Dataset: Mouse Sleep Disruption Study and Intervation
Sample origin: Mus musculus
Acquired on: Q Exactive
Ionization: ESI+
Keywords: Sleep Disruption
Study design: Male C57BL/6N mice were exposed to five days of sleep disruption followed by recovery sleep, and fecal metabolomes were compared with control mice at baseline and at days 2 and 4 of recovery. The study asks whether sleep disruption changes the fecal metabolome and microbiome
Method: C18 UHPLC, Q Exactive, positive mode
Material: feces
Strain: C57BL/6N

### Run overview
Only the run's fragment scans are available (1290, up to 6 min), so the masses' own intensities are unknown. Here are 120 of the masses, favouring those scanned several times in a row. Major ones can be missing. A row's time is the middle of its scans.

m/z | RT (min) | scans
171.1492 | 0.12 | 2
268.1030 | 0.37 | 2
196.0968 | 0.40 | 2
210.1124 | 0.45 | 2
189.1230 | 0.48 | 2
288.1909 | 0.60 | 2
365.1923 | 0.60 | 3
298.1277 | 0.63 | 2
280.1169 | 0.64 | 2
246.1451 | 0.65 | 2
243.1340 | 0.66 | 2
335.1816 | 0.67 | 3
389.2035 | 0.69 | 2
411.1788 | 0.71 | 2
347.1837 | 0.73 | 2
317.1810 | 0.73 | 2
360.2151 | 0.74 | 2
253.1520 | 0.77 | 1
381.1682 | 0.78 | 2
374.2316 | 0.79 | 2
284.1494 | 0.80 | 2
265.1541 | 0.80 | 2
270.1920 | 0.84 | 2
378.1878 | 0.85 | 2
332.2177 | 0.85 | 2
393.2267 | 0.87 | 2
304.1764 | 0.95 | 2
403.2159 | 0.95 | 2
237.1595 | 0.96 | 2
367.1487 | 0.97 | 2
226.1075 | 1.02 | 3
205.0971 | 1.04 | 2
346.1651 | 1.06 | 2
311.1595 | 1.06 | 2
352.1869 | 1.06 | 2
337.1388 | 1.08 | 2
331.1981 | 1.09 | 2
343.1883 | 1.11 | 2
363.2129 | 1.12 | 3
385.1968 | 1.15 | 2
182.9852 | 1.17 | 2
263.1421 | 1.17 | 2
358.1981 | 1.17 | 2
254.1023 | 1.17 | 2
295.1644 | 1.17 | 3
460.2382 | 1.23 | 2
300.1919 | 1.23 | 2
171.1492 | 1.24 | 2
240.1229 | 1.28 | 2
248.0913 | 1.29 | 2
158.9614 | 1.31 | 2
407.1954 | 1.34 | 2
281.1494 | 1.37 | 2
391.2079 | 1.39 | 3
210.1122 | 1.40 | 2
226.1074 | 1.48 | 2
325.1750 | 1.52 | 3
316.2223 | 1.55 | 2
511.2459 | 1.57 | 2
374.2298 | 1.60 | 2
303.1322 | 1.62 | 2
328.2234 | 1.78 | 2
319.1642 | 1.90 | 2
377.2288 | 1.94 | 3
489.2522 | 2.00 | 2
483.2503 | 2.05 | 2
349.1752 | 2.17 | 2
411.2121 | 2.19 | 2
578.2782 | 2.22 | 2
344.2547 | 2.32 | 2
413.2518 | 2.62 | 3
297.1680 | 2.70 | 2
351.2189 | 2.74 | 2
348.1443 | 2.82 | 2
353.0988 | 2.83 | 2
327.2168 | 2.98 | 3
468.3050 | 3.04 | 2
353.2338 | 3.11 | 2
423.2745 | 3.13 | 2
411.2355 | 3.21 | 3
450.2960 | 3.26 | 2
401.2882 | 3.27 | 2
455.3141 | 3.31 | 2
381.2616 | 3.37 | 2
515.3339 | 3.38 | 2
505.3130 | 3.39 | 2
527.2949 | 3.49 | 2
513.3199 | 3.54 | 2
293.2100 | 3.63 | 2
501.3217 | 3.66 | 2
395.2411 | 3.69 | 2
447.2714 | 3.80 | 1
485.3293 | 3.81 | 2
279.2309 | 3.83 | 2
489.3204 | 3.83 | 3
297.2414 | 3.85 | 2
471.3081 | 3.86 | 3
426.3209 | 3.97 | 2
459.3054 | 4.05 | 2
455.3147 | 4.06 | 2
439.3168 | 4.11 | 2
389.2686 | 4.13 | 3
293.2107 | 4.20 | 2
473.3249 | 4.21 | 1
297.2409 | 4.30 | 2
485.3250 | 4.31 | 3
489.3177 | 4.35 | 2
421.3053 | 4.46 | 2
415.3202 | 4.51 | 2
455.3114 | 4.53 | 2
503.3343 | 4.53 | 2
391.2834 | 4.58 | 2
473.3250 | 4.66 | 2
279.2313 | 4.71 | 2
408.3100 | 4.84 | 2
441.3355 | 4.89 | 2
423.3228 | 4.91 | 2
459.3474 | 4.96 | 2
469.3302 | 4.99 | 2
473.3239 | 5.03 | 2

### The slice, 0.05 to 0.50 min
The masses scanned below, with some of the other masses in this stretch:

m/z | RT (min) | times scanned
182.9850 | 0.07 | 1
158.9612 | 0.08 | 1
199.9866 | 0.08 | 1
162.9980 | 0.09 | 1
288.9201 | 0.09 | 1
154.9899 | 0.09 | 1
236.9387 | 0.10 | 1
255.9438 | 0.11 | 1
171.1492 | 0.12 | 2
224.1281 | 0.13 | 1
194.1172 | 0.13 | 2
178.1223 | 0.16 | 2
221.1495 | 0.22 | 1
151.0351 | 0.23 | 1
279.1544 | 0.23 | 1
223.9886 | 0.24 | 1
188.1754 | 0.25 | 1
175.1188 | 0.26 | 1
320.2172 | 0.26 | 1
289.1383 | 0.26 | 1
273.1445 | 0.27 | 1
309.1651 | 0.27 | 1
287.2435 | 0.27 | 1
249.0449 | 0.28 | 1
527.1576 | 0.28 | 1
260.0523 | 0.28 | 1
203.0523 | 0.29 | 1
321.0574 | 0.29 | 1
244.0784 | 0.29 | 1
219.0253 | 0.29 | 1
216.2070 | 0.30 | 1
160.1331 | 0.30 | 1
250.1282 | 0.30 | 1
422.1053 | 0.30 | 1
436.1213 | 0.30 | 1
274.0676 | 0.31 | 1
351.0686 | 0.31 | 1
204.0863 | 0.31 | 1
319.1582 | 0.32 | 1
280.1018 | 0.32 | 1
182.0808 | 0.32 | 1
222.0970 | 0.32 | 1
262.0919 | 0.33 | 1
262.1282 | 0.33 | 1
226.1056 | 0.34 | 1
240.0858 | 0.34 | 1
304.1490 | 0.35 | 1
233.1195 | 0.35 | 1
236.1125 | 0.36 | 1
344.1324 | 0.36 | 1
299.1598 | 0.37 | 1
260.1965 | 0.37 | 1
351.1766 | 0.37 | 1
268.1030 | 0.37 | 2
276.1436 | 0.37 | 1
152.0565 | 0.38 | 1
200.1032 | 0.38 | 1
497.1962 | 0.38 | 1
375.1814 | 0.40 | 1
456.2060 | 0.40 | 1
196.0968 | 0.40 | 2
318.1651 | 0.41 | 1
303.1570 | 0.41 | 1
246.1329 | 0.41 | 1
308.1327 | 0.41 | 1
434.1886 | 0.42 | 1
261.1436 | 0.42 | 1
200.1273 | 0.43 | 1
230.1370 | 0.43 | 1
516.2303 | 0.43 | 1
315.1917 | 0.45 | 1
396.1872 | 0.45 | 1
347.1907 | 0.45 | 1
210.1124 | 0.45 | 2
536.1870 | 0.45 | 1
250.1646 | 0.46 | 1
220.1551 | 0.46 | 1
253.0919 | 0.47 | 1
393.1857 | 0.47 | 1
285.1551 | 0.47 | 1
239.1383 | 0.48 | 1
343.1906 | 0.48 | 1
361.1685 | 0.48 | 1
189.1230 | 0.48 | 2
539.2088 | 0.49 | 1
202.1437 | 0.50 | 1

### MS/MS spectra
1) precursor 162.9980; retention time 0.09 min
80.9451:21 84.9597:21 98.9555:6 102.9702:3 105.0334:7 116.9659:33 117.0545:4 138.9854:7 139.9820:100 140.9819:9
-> Reads as inorganic or metal-containing ion. Estimated probability 0.80.

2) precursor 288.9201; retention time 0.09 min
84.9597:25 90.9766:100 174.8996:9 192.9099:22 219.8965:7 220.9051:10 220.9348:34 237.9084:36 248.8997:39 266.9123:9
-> Reads as inorganic or metal-containing ion. Estimated probability 0.80.

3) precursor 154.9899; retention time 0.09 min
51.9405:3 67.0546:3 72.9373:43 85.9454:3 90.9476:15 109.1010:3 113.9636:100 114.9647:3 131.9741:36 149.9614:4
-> Reads as inorganic or metal-containing ion. Estimated probability 0.80.

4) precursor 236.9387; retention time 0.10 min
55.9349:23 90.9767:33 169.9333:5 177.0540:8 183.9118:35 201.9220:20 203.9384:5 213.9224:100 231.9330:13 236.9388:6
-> Reads as inorganic or metal-containing ion. Estimated probability 0.80.

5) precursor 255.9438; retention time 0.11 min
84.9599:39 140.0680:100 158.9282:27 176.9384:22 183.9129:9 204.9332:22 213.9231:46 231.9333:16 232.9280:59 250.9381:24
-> Reads as inorganic or metal-containing ion. Estimated probability 0.80.

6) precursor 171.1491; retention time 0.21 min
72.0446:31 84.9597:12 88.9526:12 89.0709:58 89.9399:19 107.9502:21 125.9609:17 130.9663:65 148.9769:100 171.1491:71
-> Ion formula probably C9H19N2O+. Some main peaks are unassigned, so the spectrum may be mixed.

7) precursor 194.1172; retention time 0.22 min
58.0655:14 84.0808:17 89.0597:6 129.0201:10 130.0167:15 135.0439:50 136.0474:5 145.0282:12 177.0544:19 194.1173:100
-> Likely formula C11H15NO2 ([M+H]+, ion C11H16NO2+). Estimated probability 0.82.
Fragment ions:
m/z 58.0655 C3H8N+
m/z 84.0808 C5H10N+
m/z 135.0439 C8H7O2+
m/z 194.1173 precursor

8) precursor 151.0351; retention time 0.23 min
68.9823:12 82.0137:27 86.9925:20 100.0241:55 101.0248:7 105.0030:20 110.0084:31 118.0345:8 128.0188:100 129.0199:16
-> Likely magnesium adduct ion: MgC5H7N2O2+. Estimated probability 0.79.

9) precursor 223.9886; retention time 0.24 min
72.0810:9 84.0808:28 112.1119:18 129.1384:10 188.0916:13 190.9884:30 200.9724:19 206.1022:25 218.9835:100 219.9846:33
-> No confident match or formula.

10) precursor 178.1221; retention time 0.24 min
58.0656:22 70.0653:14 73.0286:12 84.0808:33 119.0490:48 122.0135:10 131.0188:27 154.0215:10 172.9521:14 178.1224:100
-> Likely formula C11H15NO ([M+H]+, ion C11H16NO+). Estimated probability 0.82.
Fragment ions:
m/z 58.0656 C3H8N+
m/z 70.0653 C4H8N+
m/z 84.0808 C5H10N+
m/z 119.0490 C8H7O+
m/z 178.1224 precursor

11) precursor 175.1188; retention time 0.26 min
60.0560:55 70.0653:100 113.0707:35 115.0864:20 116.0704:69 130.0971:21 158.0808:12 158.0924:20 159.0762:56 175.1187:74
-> The ion is C6H15N4O2+. Estimated probability 1.00. Likely class: Carboxylic acids and derivatives. May be an in-source fragment.
Fragment ions:
m/z 70.0653 C4H8N+
m/z 113.0707 C5H9N2O+
m/z 115.0864 C5H11N2O+
m/z 116.0704 C5H10NO2+
m/z 130.0971 C5H12N3O+
m/z 158.0924 C6H12N3O2+
m/z 175.1187 precursor

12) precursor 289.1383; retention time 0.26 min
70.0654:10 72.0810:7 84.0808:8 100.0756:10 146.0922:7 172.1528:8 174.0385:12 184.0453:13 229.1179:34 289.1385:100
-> Ion formula probably C12H21N2O6+. This scan alone may not settle the call. Estimated probability 0.74.
Fragment ions:
m/z 70.0654 C4H8N+
m/z 72.0810 C4H10N+
m/z 84.0808 C5H10N+
m/z 100.0756 C5H10NO+
m/z 174.0385 C6H8NO5+
m/z 229.1179 C10H17N2O4+
m/z 289.1385 precursor

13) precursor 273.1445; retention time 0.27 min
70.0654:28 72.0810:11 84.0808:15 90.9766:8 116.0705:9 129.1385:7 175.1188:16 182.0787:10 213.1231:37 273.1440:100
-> Mass differences fit C2H4O2 to 213.1231, C8H13NO5 to 70.0654. Small ions: 129.1385 C7H17N2+, 116.0705 C5H10NO2+, 84.0808 C5H10N+, 72.0810 C4H10N+, 70.0654 C4H8N+. Possible markers: 84.0808 (lysine or pipecolate immonium), 70.0654 (proline immonium). Candidate ion formulas, none certain: C12H21N2O5+ 0.31.

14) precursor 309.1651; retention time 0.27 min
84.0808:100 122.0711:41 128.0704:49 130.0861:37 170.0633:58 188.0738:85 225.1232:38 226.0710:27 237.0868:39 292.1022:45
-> [M+H]+ of C12H24N2O7; best candidate, uncertain: fructosyl-lysine, NC(CCCCNCC(=O)C(O)C(O)C(O)CO)C(=O)O. This scan alone may not settle the call. Estimated probability 0.60.
Chance of each structure for C12H24N2O7 [M+H]+:
fructosyl-lysine, NC(CCCCNCC(=O)C(O)C(O)C(O)CO)C(=O)O, p=60%
NCCCCC(NCC1(O)OC(CO)C(O)C1O)C(=O)O, p=4%
NCCCCC(NCC(=O)C(O)C(O)C(O)CO)C(=O)O, p=3%
e-Fructoselysine, NC(CCCCNCC1(O)OC(CO)C(O)C1O)C(=O)O, p=3%
not listed, p=30%
Fragment ions:
m/z 84.0808 C5H10N+
m/z 128.0704 C6H10NO2+
m/z 130.0861 C6H12NO2+
m/z 225.1232 C11H17N2O3+

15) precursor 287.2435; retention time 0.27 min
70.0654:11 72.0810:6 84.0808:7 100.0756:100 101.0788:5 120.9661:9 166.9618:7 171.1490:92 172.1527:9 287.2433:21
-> [M+H]+ of C14H30N4O2, probably N1,N12-Diacetylspermine, CC(=O)NCCCNCCCCNCCCNC(C)=O. Estimated probability 0.71.
Chance of each structure for C14H30N4O2 [M+H]+:
N1,N12-Diacetylspermine, CC(=O)NCCCNCCCCNCCCNC(C)=O, p=71%
not listed, p=29%
Fragment ions:
m/z 70.0654 C4H8N+
m/z 72.0810 C4H10N+
m/z 84.0808 C5H10N+
m/z 100.0756 C5H10NO+
m/z 171.1490 C9H19N2O+
m/z 287.2433 precursor

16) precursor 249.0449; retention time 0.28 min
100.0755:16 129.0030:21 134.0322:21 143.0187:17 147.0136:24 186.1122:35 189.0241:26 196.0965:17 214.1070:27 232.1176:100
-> Mass differences fit C2H4O2 to 189.0241.

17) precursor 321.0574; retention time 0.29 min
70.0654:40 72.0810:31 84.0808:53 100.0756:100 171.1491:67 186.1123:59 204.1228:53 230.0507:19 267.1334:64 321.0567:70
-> Small ions: 84.0808 C5H10N+, 72.0810 C4H10N+, 70.0654 C4H8N+. Possible markers: 84.0808 (lysine or pipecolate immonium), 70.0654 (proline immonium).

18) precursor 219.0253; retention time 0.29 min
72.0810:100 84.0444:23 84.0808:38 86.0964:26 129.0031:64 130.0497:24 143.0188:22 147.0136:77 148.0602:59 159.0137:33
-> Unassigned.

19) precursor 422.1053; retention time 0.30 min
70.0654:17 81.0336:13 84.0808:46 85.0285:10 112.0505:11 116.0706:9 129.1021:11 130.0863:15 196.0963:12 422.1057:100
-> Small ions: 116.0706 C5H10NO2+, 85.0285 C4H5O2+, 84.0808 C5H10N+, 70.0654 C4H8N+. Possible markers: 84.0808 (lysine or pipecolate immonium), 70.0654 (proline immonium).

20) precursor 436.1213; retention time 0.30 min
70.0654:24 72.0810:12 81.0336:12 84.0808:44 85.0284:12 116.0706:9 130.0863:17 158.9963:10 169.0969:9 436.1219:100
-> Small ions: 116.0706 C5H10NO2+, 85.0284 C4H5O2+, 84.0808 C5H10N+, 72.0810 C4H10N+, 70.0654 C4H8N+. Possible markers: 84.0808 (lysine or pipecolate immonium), 70.0654 (proline immonium).

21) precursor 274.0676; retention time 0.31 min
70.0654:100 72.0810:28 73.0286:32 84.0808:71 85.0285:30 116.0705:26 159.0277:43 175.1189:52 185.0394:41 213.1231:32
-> Small ions: 116.0705 C5H10NO2+, 85.0285 C4H5O2+, 84.0808 C5H10N+, 73.0286 C3H5O2+, 72.0810 C4H10N+, 70.0654 C4H8N+. Possible markers: 84.0808 (lysine or pipecolate immonium), 70.0654 (proline immonium).

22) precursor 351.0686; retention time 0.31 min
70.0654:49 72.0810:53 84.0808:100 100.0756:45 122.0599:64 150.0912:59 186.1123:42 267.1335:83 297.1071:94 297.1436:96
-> Small ions: 84.0808 C5H10N+, 72.0810 C4H10N+, 70.0654 C4H8N+. Possible markers: 84.0808 (lysine or pipecolate immonium), 70.0654 (proline immonium).

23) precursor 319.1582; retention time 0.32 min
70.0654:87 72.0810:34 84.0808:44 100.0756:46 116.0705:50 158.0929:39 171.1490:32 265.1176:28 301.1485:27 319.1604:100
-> Likely formula C12H22N4O6 ([M+H]+, ion C12H23N4O6+). Estimated probability 0.77.
Chance of each structure for C12H22N4O6 [M+H]+:
N=C(NCCCC(N)C(=O)O)NC(CCCC(=O)O)C(=O)O, p=10%
N=C(N)NCCCC(NC(CCCC(=O)O)C(=O)O)C(=O)O, p=4%
not listed, p=86%
Fragment ions:
m/z 70.0654 C4H8N+
m/z 72.0810 C4H10N+
m/z 84.0808 C5H10N+
m/z 100.0756 C5H10NO+
m/z 116.0705 C5H10NO2+
m/z 158.0929 C6H12N3O2+
m/z 171.1490 C9H19N2O+
m/z 301.1485 C12H21N4O5+
m/z 319.1604 precursor

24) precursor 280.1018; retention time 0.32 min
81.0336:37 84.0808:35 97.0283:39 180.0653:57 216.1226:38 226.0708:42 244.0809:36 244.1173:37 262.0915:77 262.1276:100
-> Likely formula C10H17NO8 ([M+H]+, ion C10H18NO8+). This scan alone may not settle the call. Estimated probability 0.87.
Chance of each structure for C10H17NO8 [M+H]+:
O=C(O)CCC(NCC1(O)OCC(O)C1O)C(=O)O (in silico), p=6%
O=C(O)CCC(NCC(=O)C(O)C(O)CO)C(=O)O (in silico), p=3%
NC(CCC(=O)O)C(=O)OCC1OC(O)C(O)C1O, p=3%
not listed, p=88%
Fragment ions:
m/z 81.0336 C5H5O+
m/z 84.0808 C5H10N+
m/z 97.0283 C5H5O2+
m/z 180.0653 C9H10NO3+
m/z 226.0708 C10H12NO5+
m/z 244.0809 C10H14NO6+
m/z 262.0915 C10H16NO7+

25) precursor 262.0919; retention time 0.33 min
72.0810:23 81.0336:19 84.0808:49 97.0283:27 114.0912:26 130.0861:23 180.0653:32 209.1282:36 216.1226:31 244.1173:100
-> Comes out with scan 24, and the two masses fit one molecule, C10H17NO8, as [M+H]+ there and [M+H-H2O]+ here. The ion is then C10H16NO7+.
Fragment ions:
m/z 72.0810 C4H10N+
m/z 81.0336 C5H5O+
m/z 84.0808 C5H10N+
m/z 97.0283 C5H5O2+
m/z 114.0912 C6H12NO+
m/z 130.0861 C6H12NO2+
m/z 180.0653 C9H10NO3+

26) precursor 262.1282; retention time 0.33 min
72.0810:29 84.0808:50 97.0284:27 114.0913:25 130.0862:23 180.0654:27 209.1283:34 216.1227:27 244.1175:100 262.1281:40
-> The ion is C11H20NO6+. Estimated probability 0.97. Likely class: Carboxylic acids and derivatives. This scan alone may not settle the call.
Fragment ions:
m/z 72.0810 C4H10N+
m/z 84.0808 C5H10N+
m/z 97.0284 C5H5O2+
m/z 114.0913 C6H12NO+
m/z 130.0862 C6H12NO2+
m/z 180.0654 C9H10NO3+
m/z 216.1227 C10H18NO4+
m/z 244.1175 C11H18NO5+
m/z 262.1281 precursor

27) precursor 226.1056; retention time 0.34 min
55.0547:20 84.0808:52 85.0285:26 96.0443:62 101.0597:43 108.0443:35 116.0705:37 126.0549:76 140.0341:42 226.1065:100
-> Likely formula C11H15NO4 ([M+H]+, ion C11H16NO4+). Estimated probability 0.81.
Fragment ions:
m/z 55.0547 C4H7+
m/z 84.0808 C5H10N+
m/z 85.0285 C4H5O2+
m/z 96.0443 C5H6NO+
m/z 101.0597 C5H9O2+
m/z 108.0443 C6H6NO+
m/z 116.0705 C5H10NO2+
m/z 126.0549 C6H8NO2+
m/z 140.0341 C6H6NO3+
m/z 226.1065 precursor

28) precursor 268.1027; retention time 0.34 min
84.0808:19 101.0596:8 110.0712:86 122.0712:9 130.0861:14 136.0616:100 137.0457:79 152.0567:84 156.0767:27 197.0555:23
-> Ion formula probably C10H14N5O4+. This scan alone may not settle the call. Estimated probability 0.62.
Chance of each structure for C10H13N5O4 [M+H]+:
2'-Deoxyguanosine, N=c1nc(O)c2ncn(C3CC(O)C(CO)O3)c2[nH]1, p=19%
not listed, p=81%
Fragment ions:
m/z 84.0808 C5H10N+
m/z 101.0596 C5H9O2+
m/z 110.0712 C5H8N3+
m/z 122.0712 C6H8N3+
m/z 130.0861 C6H12NO2+
m/z 136.0616 C5H6N5+
m/z 137.0457 C5H5N4O+
m/z 152.0567 C5H6N5O+
m/z 156.0767 C6H10N3O2+
m/z 197.0555 C8H9N2O4+

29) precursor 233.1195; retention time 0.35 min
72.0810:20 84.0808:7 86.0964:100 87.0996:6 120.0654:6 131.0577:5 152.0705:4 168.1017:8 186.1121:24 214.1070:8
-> Likely formula C10H17NO5 ([M+H]+, ion C10H18NO5+). Estimated probability 0.79. Likely class: Carboxylic acids and derivatives. What was isolated is the M+1 isotope of that ion.

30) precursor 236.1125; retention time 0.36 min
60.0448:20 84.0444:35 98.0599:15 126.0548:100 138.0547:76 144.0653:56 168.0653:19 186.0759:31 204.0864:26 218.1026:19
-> [M+H]+ of C9H17NO6; probably Methyl 2-acetamido-2-deoxy-glucopyranoside, COC1OC(CO)C(O)C(O)C1NC(C)=O or a near isomer. Estimated probability 0.82. Likely class: Organooxygen compounds.
Chance of each structure for C9H17NO6 [M+H]+:
Methyl 2-acetamido-2-deoxy-glucopyranoside, COC1OC(CO)C(O)C(O)C1NC(C)=O, p=29%
COC1OC(CO)C(O)C(NC(C)=O)C1O, p=4%
COC1OC(C(O)CO)C(O)C1NC(C)=O, p=3%
not listed, p=64%
Fragment ions:
m/z 60.0448 C2H6NO+
m/z 84.0444 C4H6NO+
m/z 98.0599 C5H8NO+
m/z 126.0548 C6H8NO2+
m/z 138.0547 C7H8NO2+
m/z 144.0653 C6H10NO3+
m/z 168.0653 C8H10NO3+
m/z 186.0759 C8H12NO4+
m/z 204.0864 C8H14NO5+
m/z 218.1026 C9H16NO5+

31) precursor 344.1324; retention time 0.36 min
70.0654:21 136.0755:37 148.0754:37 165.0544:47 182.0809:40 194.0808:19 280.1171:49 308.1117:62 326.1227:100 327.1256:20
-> [M+H]+ of C15H21NO8; probably N-Fructosyl tyrosine, O=C(O)C(Cc1ccc(O)cc1)NCC1(O)OC(CO)C(O)C1O or a near isomer. Estimated probability 0.88. Likely class: Carboxylic acids and derivatives.
Chance of each structure for C15H21NO8 [M+H]+:
N-Fructosyl tyrosine, O=C(O)C(Cc1ccc(O)cc1)NCC1(O)OC(CO)C(O)C1O, p=27%
N-(1-deoxy-fructopyranos-1-yl)-tyrosine betaine, O=C(O)C(Cc1ccc(O)cc1)NCC1(O)OCC(O)C(O)C1O, p=15%
O=C(O)C(Cc1ccc(O)cc1)NCC(=O)C(O)C(O)C(O)CO, p=3%
not listed, p=55%
Fragment ions:
m/z 70.0654 C4H8N+
m/z 136.0755 C8H10NO+
m/z 148.0754 C9H10NO+
m/z 165.0544 C9H9O3+
m/z 182.0809 C9H12NO3+
m/z 194.0808 C10H12NO3+
m/z 280.1171 C14H18NO5+
m/z 308.1117 C15H18NO6+
m/z 326.1227 C15H20NO7+

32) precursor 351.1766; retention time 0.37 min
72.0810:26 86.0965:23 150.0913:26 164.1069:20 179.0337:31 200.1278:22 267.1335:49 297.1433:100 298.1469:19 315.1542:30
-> Likely formula C14H26N2O8 ([M+H]+, ion C14H27N2O8+). Estimated probability 0.89.
Fragment ions:
m/z 72.0810 C4H10N+
m/z 86.0965 C5H12N+
m/z 150.0913 C9H12NO+
m/z 164.1069 C10H14NO+
m/z 179.0337 C9H7O4+
m/z 200.1278 C10H18NO3+
m/z 267.1335 C13H19N2O4+
m/z 297.1433 C14H21N2O5+
m/z 315.1542 C14H23N2O6+

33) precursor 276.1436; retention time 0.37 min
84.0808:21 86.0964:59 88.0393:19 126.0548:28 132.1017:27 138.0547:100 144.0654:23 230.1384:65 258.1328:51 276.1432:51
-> Ion formula probably C12H22NO6+. This scan alone may not settle the call. Estimated probability 0.78.
Fragment ions:
m/z 84.0808 C5H10N+
m/z 86.0964 C5H12N+
m/z 88.0393 C3H6NO2+
m/z 126.0548 C6H8NO2+
m/z 132.1017 C6H14NO2+
m/z 138.0547 C7H8NO2+
m/z 144.0654 C6H10NO3+
m/z 230.1384 C11H20NO4+
m/z 258.1328 C12H20NO5+
m/z 276.1432 precursor

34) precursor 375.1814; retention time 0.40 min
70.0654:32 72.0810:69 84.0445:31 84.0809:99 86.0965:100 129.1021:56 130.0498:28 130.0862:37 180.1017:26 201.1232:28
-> Small ions: 130.0498 C5H8NO3+, 86.0965 C5H12N+, 84.0809 C5H10N+, 84.0445 C4H6NO+, 72.0810 C4H10N+, 70.0654 C4H8N+. Possible markers: 86.0965 (leucine or isoleucine immonium), 84.0809 (lysine or pipecolate immonium), 84.0445 (glutamate or glutamine fragment).

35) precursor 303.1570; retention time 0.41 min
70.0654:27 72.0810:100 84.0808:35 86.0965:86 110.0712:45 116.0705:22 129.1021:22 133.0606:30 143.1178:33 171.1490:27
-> Ion formula probably C13H23N2O6+. The call may need more than this one scan. Estimated probability 0.59.
Chance of each structure for C13H22N2O6 [M+H]+:
CC(=O)NC(CCCN(O)C(=O)C=C(C)CCO)C(=O)O, p=29%
not listed, p=71%
Fragment ions:
m/z 70.0654 C4H8N+
m/z 72.0810 C4H10N+
m/z 84.0808 C5H10N+
m/z 86.0965 C5H12N+
m/z 116.0705 C5H10NO2+
m/z 133.0606 C4H9N2O3+
m/z 143.1178 C7H15N2O+
m/z 171.1490 C9H19N2O+

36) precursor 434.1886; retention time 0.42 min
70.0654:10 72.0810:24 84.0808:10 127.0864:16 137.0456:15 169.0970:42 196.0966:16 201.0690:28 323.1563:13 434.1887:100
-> Likely formula C17H31N5O4S2 ([M+H]+, ion C17H32N5O4S2+). This scan alone may not settle the call. Estimated probability 0.81.
Fragment ions:
m/z 70.0654 C4H8N+
m/z 72.0810 C4H10N+
m/z 84.0808 C5H10N+
m/z 127.0864 C6H11N2O+
m/z 169.0970 C8H13N2O2+
m/z 196.0966 C10H14NO3+
m/z 323.1563 C12H27N4O2S2+
m/z 434.1887 precursor

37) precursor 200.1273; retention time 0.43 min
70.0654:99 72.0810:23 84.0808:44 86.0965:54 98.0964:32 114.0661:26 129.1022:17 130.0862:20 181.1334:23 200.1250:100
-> Small ions: 98.0964 C6H12N+, 86.0965 C5H12N+, 84.0808 C5H10N+, 72.0810 C4H10N+, 70.0654 C4H8N+. Possible markers: 86.0965 (leucine or isoleucine immonium), 84.0808 (lysine or pipecolate immonium), 70.0654 (proline immonium). Candidate ion formulas, none certain: C10H18NO3+ 0.14.

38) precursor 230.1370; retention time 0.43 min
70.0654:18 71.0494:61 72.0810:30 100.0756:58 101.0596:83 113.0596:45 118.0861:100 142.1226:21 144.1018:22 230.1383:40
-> Likely formula C11H19NO4 ([M+H]+, ion C11H20NO4+). Estimated probability 0.90.
Chance of each structure for C11H19NO4 [M+H]+:
3-methyl-2-(5-oxohexanoylamino)butanoic acid, CC(=O)CCCC(=O)NC(C(=O)O)C(C)C, p=26%
CCCC(=O)CC(=O)NC(C(=O)O)C(C)C (in silico), p=4%
not listed, p=70%
Fragment ions:
m/z 70.0654 C4H8N+
m/z 71.0494 C4H7O+
m/z 72.0810 C4H10N+
m/z 100.0756 C5H10NO+
m/z 101.0596 C5H9O2+
m/z 113.0596 C6H9O2+
m/z 118.0861 C5H12NO2+
m/z 142.1226 C8H16NO+
m/z 144.1018 C7H14NO2+
m/z 230.1383 precursor

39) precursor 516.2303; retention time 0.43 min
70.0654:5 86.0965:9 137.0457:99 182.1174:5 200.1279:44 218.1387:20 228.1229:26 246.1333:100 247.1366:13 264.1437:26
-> Small ions: 86.0965 C5H12N+, 70.0654 C4H8N+.

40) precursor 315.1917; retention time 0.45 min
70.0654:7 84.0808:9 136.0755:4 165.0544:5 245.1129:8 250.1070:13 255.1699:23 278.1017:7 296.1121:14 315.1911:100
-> Mass differences fit C2H4O2 to 255.1699. Small ions: 84.0808 C5H10N+, 70.0654 C4H8N+. Possible markers: 84.0808 (lysine or pipecolate immonium), 70.0654 (proline immonium).

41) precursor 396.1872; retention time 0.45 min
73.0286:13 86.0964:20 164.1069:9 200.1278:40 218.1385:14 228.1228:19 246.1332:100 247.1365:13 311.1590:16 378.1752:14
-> Likely formula C16H29NO10 ([M+H]+, ion C16H30NO10+). Estimated probability 0.76.
Fragment ions:
m/z 73.0286 C3H5O2+
m/z 86.0964 C5H12N+
m/z 164.1069 C10H14NO+
m/z 200.1278 C10H18NO3+
m/z 218.1385 C10H20NO4+
m/z 228.1228 C11H18NO4+
m/z 246.1332 C11H20NO5+
m/z 378.1752 C16H28NO9+

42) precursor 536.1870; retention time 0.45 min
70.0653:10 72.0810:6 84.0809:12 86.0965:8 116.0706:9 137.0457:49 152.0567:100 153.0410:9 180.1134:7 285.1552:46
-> Small ions: 116.0706 C5H10NO2+, 86.0965 C5H12N+, 84.0809 C5H10N+, 72.0810 C4H10N+, 70.0653 C4H8N+.

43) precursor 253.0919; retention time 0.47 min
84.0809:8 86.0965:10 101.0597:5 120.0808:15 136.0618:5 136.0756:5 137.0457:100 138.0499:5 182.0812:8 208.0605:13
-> Tentatively Deoxyinosine, O=c1[nH]cnc2c1ncn2C1CC(O)C(CO)O1 or a related isomer (C10H12N4O4, [M+H]+). Estimated probability 0.63. Likely class: Purine nucleosides.
Chance of each structure for C10H12N4O4 [M+H]+:
Deoxyinosine, O=c1[nH]cnc2c1ncn2C1CC(O)C(CO)O1, p=37%
1-[4-hydroxy-5-(hydroxymethyl)oxolan-2-yl]-7H-purin-6-one, O=c1c2[nH]cnc2ncn1C1CC(O)C(CO)O1, p=3%
not listed, p=60%
Fragment ions:
m/z 84.0809 C5H10N+
m/z 101.0597 C5H9O2+
m/z 136.0756 C8H10NO+
m/z 137.0457 C5H5N4O+
m/z 182.0812 C9H12NO3+

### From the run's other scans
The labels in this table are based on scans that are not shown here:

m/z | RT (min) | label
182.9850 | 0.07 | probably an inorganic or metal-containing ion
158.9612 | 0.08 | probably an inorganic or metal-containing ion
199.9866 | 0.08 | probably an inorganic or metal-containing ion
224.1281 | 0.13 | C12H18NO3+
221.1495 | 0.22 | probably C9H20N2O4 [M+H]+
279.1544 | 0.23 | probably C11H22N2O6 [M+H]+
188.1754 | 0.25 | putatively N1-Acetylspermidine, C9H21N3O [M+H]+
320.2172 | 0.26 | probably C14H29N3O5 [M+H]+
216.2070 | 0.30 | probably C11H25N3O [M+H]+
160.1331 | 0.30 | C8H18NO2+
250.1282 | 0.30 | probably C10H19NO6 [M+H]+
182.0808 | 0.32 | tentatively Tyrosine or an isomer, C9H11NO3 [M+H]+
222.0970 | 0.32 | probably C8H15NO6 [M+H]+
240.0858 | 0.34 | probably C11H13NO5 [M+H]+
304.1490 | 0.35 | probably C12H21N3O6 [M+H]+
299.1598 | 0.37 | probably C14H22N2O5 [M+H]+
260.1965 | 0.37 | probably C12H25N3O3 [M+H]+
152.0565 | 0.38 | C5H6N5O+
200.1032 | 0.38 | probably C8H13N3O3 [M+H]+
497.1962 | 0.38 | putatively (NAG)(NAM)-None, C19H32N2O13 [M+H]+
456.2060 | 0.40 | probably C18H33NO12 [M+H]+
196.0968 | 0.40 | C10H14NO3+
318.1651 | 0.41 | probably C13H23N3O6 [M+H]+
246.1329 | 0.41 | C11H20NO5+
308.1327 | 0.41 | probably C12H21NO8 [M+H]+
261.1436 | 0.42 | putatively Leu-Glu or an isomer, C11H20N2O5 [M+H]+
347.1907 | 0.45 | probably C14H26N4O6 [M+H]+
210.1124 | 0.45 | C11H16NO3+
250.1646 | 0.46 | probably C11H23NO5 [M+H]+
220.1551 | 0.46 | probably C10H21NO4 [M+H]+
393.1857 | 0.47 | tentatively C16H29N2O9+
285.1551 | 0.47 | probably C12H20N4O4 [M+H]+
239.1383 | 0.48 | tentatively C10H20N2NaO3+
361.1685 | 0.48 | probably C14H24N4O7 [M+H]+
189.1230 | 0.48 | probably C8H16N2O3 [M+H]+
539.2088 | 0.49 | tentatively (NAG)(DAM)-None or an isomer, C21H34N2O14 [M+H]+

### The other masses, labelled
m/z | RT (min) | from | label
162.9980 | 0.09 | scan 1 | probably an inorganic or metal-containing ion
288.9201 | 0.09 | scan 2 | probably an inorganic or metal-containing ion
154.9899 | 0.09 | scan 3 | probably an inorganic or metal-containing ion
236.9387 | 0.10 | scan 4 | probably an inorganic or metal-containing ion
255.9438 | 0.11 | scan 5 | probably an inorganic or metal-containing ion
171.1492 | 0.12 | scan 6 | tentatively C9H19N2O+ (the spectrum may be mixed)
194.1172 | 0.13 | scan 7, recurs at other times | probably C11H15NO2 [M+H]+ (perhaps background, or a peak's tail)
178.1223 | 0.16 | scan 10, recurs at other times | probably C11H15NO [M+H]+ (perhaps background, or a peak's tail)
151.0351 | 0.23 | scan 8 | probably a magnesium adduct ion
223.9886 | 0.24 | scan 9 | unknown
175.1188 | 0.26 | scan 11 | C6H15N4O2+
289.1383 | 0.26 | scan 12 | tentatively C12H21N2O6+
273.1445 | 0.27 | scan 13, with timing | probably [M+H-2H2O]+ of the molecule that gives 309.1651 (tentatively fructosyl-lysine)
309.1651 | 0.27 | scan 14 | tentatively fructosyl-lysine, C12H24N2O7 [M+H]+
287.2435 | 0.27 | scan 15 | likely N1,N12-Diacetylspermine, C14H30N4O2 [M+H]+
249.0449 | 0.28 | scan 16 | unknown
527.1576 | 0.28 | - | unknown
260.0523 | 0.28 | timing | probably [M+K]+ of the molecule that gives 222.0970 (C8H15NO6)
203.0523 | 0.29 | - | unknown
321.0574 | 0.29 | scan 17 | unknown
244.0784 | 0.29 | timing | probably [M+Na]+ of the molecule that gives 222.0970 (C8H15NO6)
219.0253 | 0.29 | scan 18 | unknown
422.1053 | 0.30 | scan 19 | unknown
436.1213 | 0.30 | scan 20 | unknown
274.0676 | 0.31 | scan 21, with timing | probably [M+K]+ of the molecule that gives 236.1125 (likely Methyl 2-acetamido-2-deoxy-glucopyranoside or an isomer)
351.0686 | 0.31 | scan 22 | unknown
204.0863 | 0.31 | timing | probably [M+H-H2O]+ of the molecule that gives 222.0970 (C8H15NO6)
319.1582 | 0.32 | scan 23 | probably C12H22N4O6 [M+H]+
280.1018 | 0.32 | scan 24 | probably C10H17NO8 [M+H]+
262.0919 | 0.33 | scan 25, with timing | probably [M+H-H2O]+ of the molecule that gives 280.1018 (C10H17NO8)
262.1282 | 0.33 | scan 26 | probably C11H20NO6+
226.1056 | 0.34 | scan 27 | probably C11H15NO4 [M+H]+
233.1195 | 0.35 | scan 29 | perhaps an isotope peak of C10H18NO5+
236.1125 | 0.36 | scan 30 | likely Methyl 2-acetamido-2-deoxy-glucopyranoside or an isomer, C9H17NO6 [M+H]+
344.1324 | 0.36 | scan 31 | likely N-Fructosyl tyrosine or an isomer, C15H21NO8 [M+H]+
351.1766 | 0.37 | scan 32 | probably C14H26N2O8 [M+H]+
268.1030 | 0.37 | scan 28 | tentatively C10H14N5O4+
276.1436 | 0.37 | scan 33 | tentatively C12H22NO6+
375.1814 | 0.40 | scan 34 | unknown
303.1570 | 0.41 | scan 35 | tentatively C13H23N2O6+
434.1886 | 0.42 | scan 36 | probably C17H31N5O4S2 [M+H]+
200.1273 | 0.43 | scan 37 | unknown
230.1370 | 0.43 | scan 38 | probably C11H19NO4 [M+H]+
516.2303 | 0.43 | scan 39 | unknown
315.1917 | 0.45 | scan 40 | unknown
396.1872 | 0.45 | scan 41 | probably C16H29NO10 [M+H]+
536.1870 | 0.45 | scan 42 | unknown
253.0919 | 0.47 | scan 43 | tentatively Deoxyinosine or an isomer, C10H12N4O4 [M+H]+
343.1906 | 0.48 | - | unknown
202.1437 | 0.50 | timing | probably [M+H-H2O]+ of the molecule that gives 220.1551 (C10H21NO4)

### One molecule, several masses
- At 0.27 min, 2 masses probably come from one molecule, tentatively fructosyl-lysine (C12H24N2O7): 309.1651 [M+H]+ and 273.1445 [M+H-2H2O]+.
- At 0.32 min, 2 masses probably come from one molecule, C10H17NO8: 280.1018 [M+H]+ and 262.0919 [M+H-H2O]+.
- At 0.32 min, 4 masses probably come from one molecule, C8H15NO6: 222.0970 [M+H]+, 244.0784 [M+Na]+, 260.0523 [M+K]+ and 204.0863 [M+H-H2O]+.
- At 0.36 min, 2 masses probably come from one molecule, likely Methyl 2-acetamido-2-deoxy-glucopyranoside or an isomer (C9H17NO6): 236.1125 [M+H]+ and 274.0676 [M+K]+.
- At 0.46 min, 2 masses probably come from one molecule, C10H21NO4: 220.1551 [M+H]+ and 202.1437 [M+H-H2O]+.